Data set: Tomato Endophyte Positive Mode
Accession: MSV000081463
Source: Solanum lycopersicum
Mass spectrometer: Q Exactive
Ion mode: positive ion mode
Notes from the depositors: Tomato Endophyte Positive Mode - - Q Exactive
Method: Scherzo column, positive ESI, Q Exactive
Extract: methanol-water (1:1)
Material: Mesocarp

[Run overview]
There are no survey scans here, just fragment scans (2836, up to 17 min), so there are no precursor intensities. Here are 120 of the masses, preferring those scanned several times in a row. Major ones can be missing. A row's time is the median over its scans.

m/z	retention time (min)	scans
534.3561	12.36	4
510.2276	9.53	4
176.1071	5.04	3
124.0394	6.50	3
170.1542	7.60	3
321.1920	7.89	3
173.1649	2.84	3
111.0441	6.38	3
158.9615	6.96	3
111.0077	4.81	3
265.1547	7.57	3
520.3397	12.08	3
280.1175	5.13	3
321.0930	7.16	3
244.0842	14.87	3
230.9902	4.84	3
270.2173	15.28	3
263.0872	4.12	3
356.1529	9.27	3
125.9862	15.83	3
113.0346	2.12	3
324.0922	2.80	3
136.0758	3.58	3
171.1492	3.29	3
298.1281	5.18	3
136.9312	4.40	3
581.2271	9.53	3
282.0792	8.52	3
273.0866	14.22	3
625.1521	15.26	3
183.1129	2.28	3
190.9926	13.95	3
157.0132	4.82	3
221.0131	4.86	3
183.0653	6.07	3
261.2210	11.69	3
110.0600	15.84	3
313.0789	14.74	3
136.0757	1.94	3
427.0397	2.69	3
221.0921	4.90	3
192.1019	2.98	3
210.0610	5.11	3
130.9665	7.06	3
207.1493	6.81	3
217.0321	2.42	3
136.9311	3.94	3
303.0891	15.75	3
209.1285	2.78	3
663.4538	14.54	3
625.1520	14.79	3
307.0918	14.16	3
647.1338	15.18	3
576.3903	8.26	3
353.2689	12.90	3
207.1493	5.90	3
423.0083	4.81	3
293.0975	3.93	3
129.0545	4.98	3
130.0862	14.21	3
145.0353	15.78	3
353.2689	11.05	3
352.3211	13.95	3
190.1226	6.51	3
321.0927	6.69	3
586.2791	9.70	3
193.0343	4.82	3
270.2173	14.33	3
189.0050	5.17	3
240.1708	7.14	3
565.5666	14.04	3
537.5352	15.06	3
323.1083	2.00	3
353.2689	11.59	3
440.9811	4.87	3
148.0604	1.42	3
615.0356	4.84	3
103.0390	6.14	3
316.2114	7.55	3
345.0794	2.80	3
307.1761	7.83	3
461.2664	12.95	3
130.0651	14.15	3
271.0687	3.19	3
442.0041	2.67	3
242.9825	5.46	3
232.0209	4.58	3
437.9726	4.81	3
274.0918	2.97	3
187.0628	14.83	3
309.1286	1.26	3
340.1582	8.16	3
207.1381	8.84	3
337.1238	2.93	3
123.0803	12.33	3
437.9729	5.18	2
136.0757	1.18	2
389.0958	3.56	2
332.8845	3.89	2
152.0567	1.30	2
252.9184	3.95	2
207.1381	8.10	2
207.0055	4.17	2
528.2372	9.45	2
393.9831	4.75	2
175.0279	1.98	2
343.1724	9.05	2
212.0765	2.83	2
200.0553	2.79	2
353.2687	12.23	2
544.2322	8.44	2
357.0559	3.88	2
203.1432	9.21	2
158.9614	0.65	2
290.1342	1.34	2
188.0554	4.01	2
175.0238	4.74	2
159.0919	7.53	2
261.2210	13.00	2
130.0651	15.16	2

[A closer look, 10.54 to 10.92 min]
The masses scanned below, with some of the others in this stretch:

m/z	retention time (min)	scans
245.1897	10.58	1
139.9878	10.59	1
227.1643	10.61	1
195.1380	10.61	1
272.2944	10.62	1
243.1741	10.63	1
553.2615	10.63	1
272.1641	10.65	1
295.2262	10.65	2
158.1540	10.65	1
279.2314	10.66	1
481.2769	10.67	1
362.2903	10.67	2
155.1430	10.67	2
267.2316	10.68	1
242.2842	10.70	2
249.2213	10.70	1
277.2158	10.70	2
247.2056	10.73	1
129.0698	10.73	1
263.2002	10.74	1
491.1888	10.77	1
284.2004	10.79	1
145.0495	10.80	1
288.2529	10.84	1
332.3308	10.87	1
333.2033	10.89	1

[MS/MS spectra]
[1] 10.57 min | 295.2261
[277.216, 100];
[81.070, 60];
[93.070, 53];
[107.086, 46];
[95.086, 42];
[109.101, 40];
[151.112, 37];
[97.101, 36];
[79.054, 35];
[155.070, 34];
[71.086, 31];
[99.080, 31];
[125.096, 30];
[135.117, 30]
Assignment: Tentatively the lipid FA 18:3;O (C18H30O3, [M+H]+). Estimated probability 0.54.
Annotated peaks: 71.086 C5H11+ | 79.054 C6H7+ | 81.070 C6H9+ | 93.070 C7H9+ | 95.086 C7H11+ | 97.101 C7H13+ | 99.080 C6H11O+ | 107.086 C8H11+ | 109.101 C8H13+ | 125.096 C8H13O+ | 135.117 C10H15+ | 151.112 C10H15O+ | 155.070 C8H11O3+ | 277.216 C18H29O2+

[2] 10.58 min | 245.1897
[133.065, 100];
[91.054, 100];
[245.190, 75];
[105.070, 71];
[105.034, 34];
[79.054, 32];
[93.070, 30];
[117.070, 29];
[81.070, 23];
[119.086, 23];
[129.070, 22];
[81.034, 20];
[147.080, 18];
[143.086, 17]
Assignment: Ion formula C17H25O+; adduct and structure open. Estimated probability 1.00.
Annotated peaks: 79.054 C6H7+ | 81.034 C5H5O+ | 81.070 C6H9+ | 91.054 C7H7+ | 93.070 C7H9+ | 105.034 C7H5O+ | 105.070 C8H9+ | 117.070 C9H9+ | 119.086 C9H11+ | 129.070 C10H9+ | 133.065 C9H9O+ | 143.086 C11H11+ | 147.080 C10H11O+ | 245.190 precursor

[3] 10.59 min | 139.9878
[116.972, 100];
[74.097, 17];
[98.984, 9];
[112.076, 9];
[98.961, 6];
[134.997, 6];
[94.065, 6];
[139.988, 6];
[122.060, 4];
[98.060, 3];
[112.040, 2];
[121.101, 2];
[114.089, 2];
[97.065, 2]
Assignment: Reads as inorganic or metal-containing ion. Estimated probability 0.80.

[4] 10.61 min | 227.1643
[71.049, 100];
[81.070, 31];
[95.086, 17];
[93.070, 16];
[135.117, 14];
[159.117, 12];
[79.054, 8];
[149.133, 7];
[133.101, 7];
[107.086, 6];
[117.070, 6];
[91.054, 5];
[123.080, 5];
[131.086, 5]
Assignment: Ion formula C13H23O3+; adduct and structure open. Estimated probability 1.00.
Annotated peaks: 71.049 C4H7O+ | 79.054 C6H7+ | 81.070 C6H9+ | 91.054 C7H7+ | 93.070 C7H9+ | 95.086 C7H11+ | 107.086 C8H11+ | 117.070 C9H9+ | 123.080 C8H11O+ | 131.086 C10H11+ | 133.101 C10H13+ | 135.117 C10H15+ | 149.133 C11H17+ | 159.117 C12H15+

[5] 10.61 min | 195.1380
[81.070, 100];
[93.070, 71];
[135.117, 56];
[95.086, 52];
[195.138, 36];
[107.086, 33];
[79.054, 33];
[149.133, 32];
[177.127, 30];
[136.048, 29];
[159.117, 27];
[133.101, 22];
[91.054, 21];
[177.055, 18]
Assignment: Ion formula C12H19O2+; adduct and structure open. Estimated probability 1.00.
Annotated peaks: 79.054 C6H7+ | 81.070 C6H9+ | 91.054 C7H7+ | 93.070 C7H9+ | 95.086 C7H11+ | 107.086 C8H11+ | 133.101 C10H13+ | 135.117 C10H15+ | 149.133 C11H17+ | 159.117 C12H15+ | 177.127 C12H17O+ | 195.138 precursor

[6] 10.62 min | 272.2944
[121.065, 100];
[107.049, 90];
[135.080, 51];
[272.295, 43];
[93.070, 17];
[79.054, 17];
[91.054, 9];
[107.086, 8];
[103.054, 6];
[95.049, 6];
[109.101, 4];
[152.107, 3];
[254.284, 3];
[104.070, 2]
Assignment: Tentative composition C17H38NO+. A better scan would help confirm this.

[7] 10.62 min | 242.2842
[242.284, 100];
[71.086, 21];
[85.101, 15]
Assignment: Ion formula C16H36N+; adduct and structure open. Estimated probability 1.00. Likely class: Organonitrogen compounds.
Annotated peaks: 71.086 C5H11+ | 85.101 C6H13+ | 242.284 precursor

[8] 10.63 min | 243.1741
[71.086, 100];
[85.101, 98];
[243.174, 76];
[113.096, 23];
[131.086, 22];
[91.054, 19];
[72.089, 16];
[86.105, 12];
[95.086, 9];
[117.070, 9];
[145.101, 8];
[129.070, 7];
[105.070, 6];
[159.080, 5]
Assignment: Ion formula C17H23O+; adduct and structure open. Estimated probability 0.98.
Candidates, with the chance of each: 0.13 C=CCC#CC#CCC=CC(=O)CCCCCC as [M+H]+ (in silico) | 0.04 Panaxydiol, C=CC(O)C#CC#CC=CC(O)CCCCCCC as [M+H-H2O]+ | 0.83 something else
Annotated peaks: 71.086 C5H11+ | 85.101 C6H13+ | 91.054 C7H7+ | 95.086 C7H11+ | 105.070 C8H9+ | 113.096 C7H13O+ | 117.070 C9H9+ | 129.070 C10H9+ | 131.086 C10H11+ | 145.101 C11H13+ | 159.080 C11H11O+ | 243.174 precursor

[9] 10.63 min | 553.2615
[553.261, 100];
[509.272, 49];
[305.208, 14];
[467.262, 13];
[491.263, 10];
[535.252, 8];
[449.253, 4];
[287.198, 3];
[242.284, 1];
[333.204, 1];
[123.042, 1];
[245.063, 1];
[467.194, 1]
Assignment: Ion C26H42NaO11+, likely [M+Na]+ of C26H42O11; structure open. Estimated probability 0.98.
Annotated peaks: 287.198 C17H28NaO2+ | 305.208 C17H30NaO3+ | 467.262 C23H40NaO8+ | 491.263 C25H40NaO8+ | 509.272 C25H42NaO9+ | 535.252 C26H40NaO10+ | 553.261 precursor

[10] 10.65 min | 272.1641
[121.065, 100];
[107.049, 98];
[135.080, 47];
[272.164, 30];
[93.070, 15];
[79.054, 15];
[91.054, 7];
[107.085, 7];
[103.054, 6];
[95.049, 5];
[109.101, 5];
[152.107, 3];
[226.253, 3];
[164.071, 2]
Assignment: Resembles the [M+H]+ spectrum of FA 10:3 amide of tyramine (m/z 286.1802); the precursor differs by -CH2. Formula C17H21NO2, [M+H]+. The formula is firmer than the structure.
Annotated peaks: 79.054 C6H7+ | 91.054 C7H7+ | 93.070 C7H9+ | 95.049 C6H7O+ | 103.054 C8H7+ | 107.049 C7H7O+ | 107.085 C8H11+ | 109.101 C8H13+ | 121.065 C8H9O+ | 135.080 C9H11O+ | 152.107 C9H14NO+ | 164.071 C9H10NO2+ | 272.164 precursor

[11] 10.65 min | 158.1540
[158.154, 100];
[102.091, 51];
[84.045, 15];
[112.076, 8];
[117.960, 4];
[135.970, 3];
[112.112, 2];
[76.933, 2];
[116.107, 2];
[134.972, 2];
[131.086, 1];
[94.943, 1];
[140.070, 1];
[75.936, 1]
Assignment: Ion C9H20NO+, likely [M+H]+ of C9H19NO; structure open. Estimated probability 0.95.
Annotated peaks: 102.091 C5H12NO+ | 112.112 C7H14N+ | 158.154 precursor

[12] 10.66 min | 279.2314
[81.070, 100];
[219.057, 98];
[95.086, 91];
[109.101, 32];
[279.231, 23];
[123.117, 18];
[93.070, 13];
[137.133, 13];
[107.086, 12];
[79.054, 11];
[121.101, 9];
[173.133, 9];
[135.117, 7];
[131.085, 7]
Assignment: Ion formula C18H31O2+; adduct and structure open. Estimated probability 1.00.
Annotated peaks: 79.054 C6H7+ | 81.070 C6H9+ | 93.070 C7H9+ | 95.086 C7H11+ | 107.086 C8H11+ | 109.101 C8H13+ | 121.101 C9H13+ | 123.117 C9H15+ | 131.085 C10H11+ | 135.117 C10H15+ | 137.133 C10H17+ | 279.231 precursor

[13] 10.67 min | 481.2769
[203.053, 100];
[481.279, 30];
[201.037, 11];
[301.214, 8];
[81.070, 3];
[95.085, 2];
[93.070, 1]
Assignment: Ion C24H42NaO8+, likely [M+Na]+ of C24H42O8; structure open. Estimated probability 0.94.
Annotated peaks: 201.037 C6H10NaO6+ | 203.053 C6H12NaO6+ | 301.214 C18H30NaO2+ | 481.279 precursor

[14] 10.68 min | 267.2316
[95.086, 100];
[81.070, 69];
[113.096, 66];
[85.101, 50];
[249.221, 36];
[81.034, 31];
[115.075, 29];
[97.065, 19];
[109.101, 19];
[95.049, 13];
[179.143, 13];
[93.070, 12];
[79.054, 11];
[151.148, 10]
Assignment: Ion C17H31O2+, likely [M+H]+ of C17H30O2; structure open. Estimated probability 0.70.
Annotated peaks: 79.054 C6H7+ | 81.034 C5H5O+ | 81.070 C6H9+ | 85.101 C6H13+ | 93.070 C7H9+ | 95.049 C6H7O+ | 95.086 C7H11+ | 97.065 C6H9O+ | 109.101 C8H13+ | 113.096 C7H13O+ | 115.075 C6H11O2+ | 151.148 C11H19+ | 179.143 C12H19O+ | 249.221 C17H29O+

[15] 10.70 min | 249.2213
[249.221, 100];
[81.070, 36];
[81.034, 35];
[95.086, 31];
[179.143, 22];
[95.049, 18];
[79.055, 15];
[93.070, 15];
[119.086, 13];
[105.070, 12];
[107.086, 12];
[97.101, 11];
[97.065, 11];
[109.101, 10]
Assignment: Comes out with scan 14, and together they fit one molecule, C17H30O2, as [M+H]+ there and [M+H-H2O]+ here. That would make the ion C17H29O+.
Annotated peaks: 79.055 C6H7+ | 81.034 C5H5O+ | 81.070 C6H9+ | 93.070 C7H9+ | 95.049 C6H7O+ | 95.086 C7H11+ | 97.065 C6H9O+ | 97.101 C7H13+ | 105.070 C8H9+ | 107.086 C8H11+ | 109.101 C8H13+ | 119.086 C9H11+ | 179.143 C12H19O+ | 249.221 precursor

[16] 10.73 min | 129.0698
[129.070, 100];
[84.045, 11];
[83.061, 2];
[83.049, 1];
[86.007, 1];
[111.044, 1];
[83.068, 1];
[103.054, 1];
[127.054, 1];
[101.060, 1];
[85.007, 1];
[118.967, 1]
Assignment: Tentative composition C10H9+.

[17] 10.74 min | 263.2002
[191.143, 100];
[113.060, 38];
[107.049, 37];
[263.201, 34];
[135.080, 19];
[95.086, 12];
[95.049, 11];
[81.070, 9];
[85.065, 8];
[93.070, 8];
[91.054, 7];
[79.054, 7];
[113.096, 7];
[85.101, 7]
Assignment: Ion formula C17H27O2+; adduct and structure open. Estimated probability 0.99.
Annotated peaks: 79.054 C6H7+ | 81.070 C6H9+ | 85.065 C5H9O+ | 85.101 C6H13+ | 91.054 C7H7+ | 93.070 C7H9+ | 95.049 C6H7O+ | 95.086 C7H11+ | 107.049 C7H7O+ | 113.060 C6H9O2+ | 113.096 C7H13O+ | 135.080 C9H11O+ | 191.143 C13H19O+ | 263.201 precursor

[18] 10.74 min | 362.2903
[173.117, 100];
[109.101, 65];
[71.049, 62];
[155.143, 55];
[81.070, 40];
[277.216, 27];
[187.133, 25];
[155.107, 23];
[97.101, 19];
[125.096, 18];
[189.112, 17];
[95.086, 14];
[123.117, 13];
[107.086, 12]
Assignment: Tentatively the lipid FA 19:1;O3 (C19H36O5, [M+NH4]+). Estimated probability 0.63.
Annotated peaks: 71.049 C4H7O+ | 81.070 C6H9+ | 95.086 C7H11+ | 97.101 C7H13+ | 107.086 C8H11+ | 109.101 C8H13+ | 123.117 C9H15+ | 125.096 C8H13O+ | 155.107 C9H15O2+ | 155.143 C10H19O+ | 173.117 C9H17O3+ | 187.133 C10H19O3+ | 189.112 C9H17O4+ | 277.216 C18H29O2+

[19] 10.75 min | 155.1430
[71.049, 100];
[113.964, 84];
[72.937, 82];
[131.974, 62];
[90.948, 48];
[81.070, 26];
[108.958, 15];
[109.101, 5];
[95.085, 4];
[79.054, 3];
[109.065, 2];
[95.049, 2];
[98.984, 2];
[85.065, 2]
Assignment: Ion C10H19O+, likely [M+H]+ of C10H18O; structure open. Much of the strong signal is not assigned to this ion.

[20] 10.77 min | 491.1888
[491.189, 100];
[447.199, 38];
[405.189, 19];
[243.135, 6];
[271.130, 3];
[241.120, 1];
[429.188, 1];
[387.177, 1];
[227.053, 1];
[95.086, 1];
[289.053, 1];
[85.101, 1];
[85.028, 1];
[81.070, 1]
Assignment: Ion C23H32NaO10+, likely [M+Na]+ of C23H32O10; structure open. Estimated probability 0.89.
Annotated peaks: 243.135 C14H20NaO2+ | 271.130 C15H20NaO3+ | 405.189 C20H30NaO7+ | 447.199 C22H32NaO8+ | 491.189 precursor

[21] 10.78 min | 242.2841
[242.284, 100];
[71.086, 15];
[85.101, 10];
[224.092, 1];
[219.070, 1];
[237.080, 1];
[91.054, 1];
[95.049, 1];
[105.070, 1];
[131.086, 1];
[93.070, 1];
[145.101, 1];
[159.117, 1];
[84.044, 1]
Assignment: Ion formula C16H36N+; adduct and structure open. Estimated probability 1.00.
Annotated peaks: 71.086 C5H11+ | 85.101 C6H13+ | 242.284 precursor

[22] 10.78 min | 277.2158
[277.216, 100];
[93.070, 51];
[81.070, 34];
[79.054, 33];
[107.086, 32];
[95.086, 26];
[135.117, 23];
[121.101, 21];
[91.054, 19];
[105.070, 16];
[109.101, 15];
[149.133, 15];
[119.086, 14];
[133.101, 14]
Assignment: Ion formula C18H29O2+; adduct and structure open. Estimated probability 1.00.
Annotated peaks: 79.054 C6H7+ | 81.070 C6H9+ | 91.054 C7H7+ | 93.070 C7H9+ | 95.086 C7H11+ | 105.070 C8H9+ | 107.086 C8H11+ | 109.101 C8H13+ | 119.086 C9H11+ | 121.101 C9H13+ | 133.101 C10H13+ | 135.117 C10H15+ | 149.133 C11H17+ | 277.216 precursor

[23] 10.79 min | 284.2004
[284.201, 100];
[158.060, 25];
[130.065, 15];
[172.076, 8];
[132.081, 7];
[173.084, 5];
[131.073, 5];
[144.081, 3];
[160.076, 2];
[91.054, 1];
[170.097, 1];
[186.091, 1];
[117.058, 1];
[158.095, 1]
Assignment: Ion formula C19H26NO+; adduct and structure open. Estimated probability 0.98.
Annotated peaks: 91.054 C7H7+ | 130.065 C9H8N+ | 131.073 C9H9N+• | 132.081 C9H10N+ | 144.081 C10H10N+ | 158.060 C10H8NO+ | 160.076 C10H10NO+ | 170.097 C12H12N+ | 172.076 C11H10NO+ | 173.084 C11H11NO+• | 186.091 C12H12NO+ | 284.201 precursor

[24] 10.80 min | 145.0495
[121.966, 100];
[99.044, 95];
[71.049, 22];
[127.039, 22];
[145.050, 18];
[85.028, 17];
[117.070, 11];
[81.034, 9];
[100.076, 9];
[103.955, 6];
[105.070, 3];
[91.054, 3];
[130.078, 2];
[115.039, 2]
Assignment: Ion formula C6H9O4+; adduct and structure open. Estimated probability 1.00.
Annotated peaks: 71.049 C4H7O+ | 81.034 C5H5O+ | 85.028 C4H5O2+ | 99.044 C5H7O2+ | 127.039 C6H7O3+ | 145.050 precursor

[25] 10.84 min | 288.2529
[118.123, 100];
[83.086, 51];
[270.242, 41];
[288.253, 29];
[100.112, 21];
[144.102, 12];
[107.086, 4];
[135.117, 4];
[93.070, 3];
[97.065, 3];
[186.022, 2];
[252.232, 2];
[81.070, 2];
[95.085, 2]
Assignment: Ion C16H34NO3+, likely [M+H]+ of C16H33NO3; structure open. Estimated probability 1.00. Likely class: Fatty Acyls.
Annotated peaks: 83.086 C6H11+ | 100.112 C6H14N+ | 107.086 C8H11+ | 118.123 C6H16NO+ | 144.102 C7H14NO2+ | 270.242 C16H32NO2+ | 288.253 precursor

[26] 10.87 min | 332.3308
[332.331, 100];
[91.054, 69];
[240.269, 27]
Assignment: [M]+ of C23H42N: Benzyl-dimethyl-tetradecylammonium, CCCCCCCCCCCCCC[N+](C)(C)Cc1ccccc1, or an isomer much like it. Estimated probability 0.97. Likely class: Benzene and substituted derivatives.
Annotated peaks: 91.054 C7H7+ | 240.269 C16H34N+ | 332.331 precursor

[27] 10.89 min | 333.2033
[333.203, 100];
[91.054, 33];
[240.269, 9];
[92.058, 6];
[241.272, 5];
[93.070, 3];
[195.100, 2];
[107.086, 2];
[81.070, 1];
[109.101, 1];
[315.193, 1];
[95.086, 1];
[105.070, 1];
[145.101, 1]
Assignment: Ion C18H30NaO4+, likely [M+Na]+ of C18H30O4; structure open. Estimated probability 0.95.
Annotated peaks: 81.070 C6H9+ | 91.054 C7H7+ | 93.070 C7H9+ | 107.086 C8H11+ | 195.100 C9H16NaO3+ | 333.203 precursor

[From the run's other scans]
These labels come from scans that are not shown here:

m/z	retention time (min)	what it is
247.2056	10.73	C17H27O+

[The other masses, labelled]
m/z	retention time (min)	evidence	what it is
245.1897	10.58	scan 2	C17H25O+
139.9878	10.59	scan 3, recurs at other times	probably an inorganic or metal-containing ion (perhaps background, or a peak's tail)
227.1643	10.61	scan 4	C13H23O3+
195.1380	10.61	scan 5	C12H19O2+
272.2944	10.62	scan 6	tentatively C17H38NO+
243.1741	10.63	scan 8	C17H23O+
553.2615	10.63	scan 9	probably C26H42O11 [M+Na]+
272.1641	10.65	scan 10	probably C17H21NO2 [M+H]+
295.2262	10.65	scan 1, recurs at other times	tentatively FA 18:3;O, C18H30O3 [M+H]+ (perhaps background, or a peak's tail)
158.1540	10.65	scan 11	probably C9H19NO [M+H]+
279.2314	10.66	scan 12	C18H31O2+
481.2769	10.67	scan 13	probably C24H42O8 [M+Na]+
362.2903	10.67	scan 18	tentatively FA 19:1;O3, C19H36O5 [M+NH4]+
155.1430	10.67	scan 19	probably C10H18O [M+H]+ (the spectrum may be mixed)
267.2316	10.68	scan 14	probably C17H30O2 [M+H]+
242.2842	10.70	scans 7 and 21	C16H36N+
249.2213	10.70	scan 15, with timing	probably [M+H-H2O]+ of the molecule that gives 267.2316 (C17H30O2)
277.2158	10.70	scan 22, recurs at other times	C18H29O2+ (perhaps background, or a peak's tail)
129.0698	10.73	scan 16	tentatively C10H9+
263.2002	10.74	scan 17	C17H27O2+
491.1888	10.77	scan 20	probably C23H32O10 [M+Na]+
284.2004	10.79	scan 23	C19H26NO+
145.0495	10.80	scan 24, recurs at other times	C6H9O4+ (perhaps background, or a peak's tail)
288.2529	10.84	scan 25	probably C16H33NO3 [M+H]+
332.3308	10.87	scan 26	Benzyl-dimethyl-tetradecylammonium or an isomer, C23H42N [M]+, usually a lab contaminant
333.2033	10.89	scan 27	probably C18H30O4 [M+Na]+

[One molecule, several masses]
- At 10.68 min, 2 masses probably come from one molecule, C17H30O2: 267.2316 [M+H]+ and 249.2213 [M+H-H2O]+.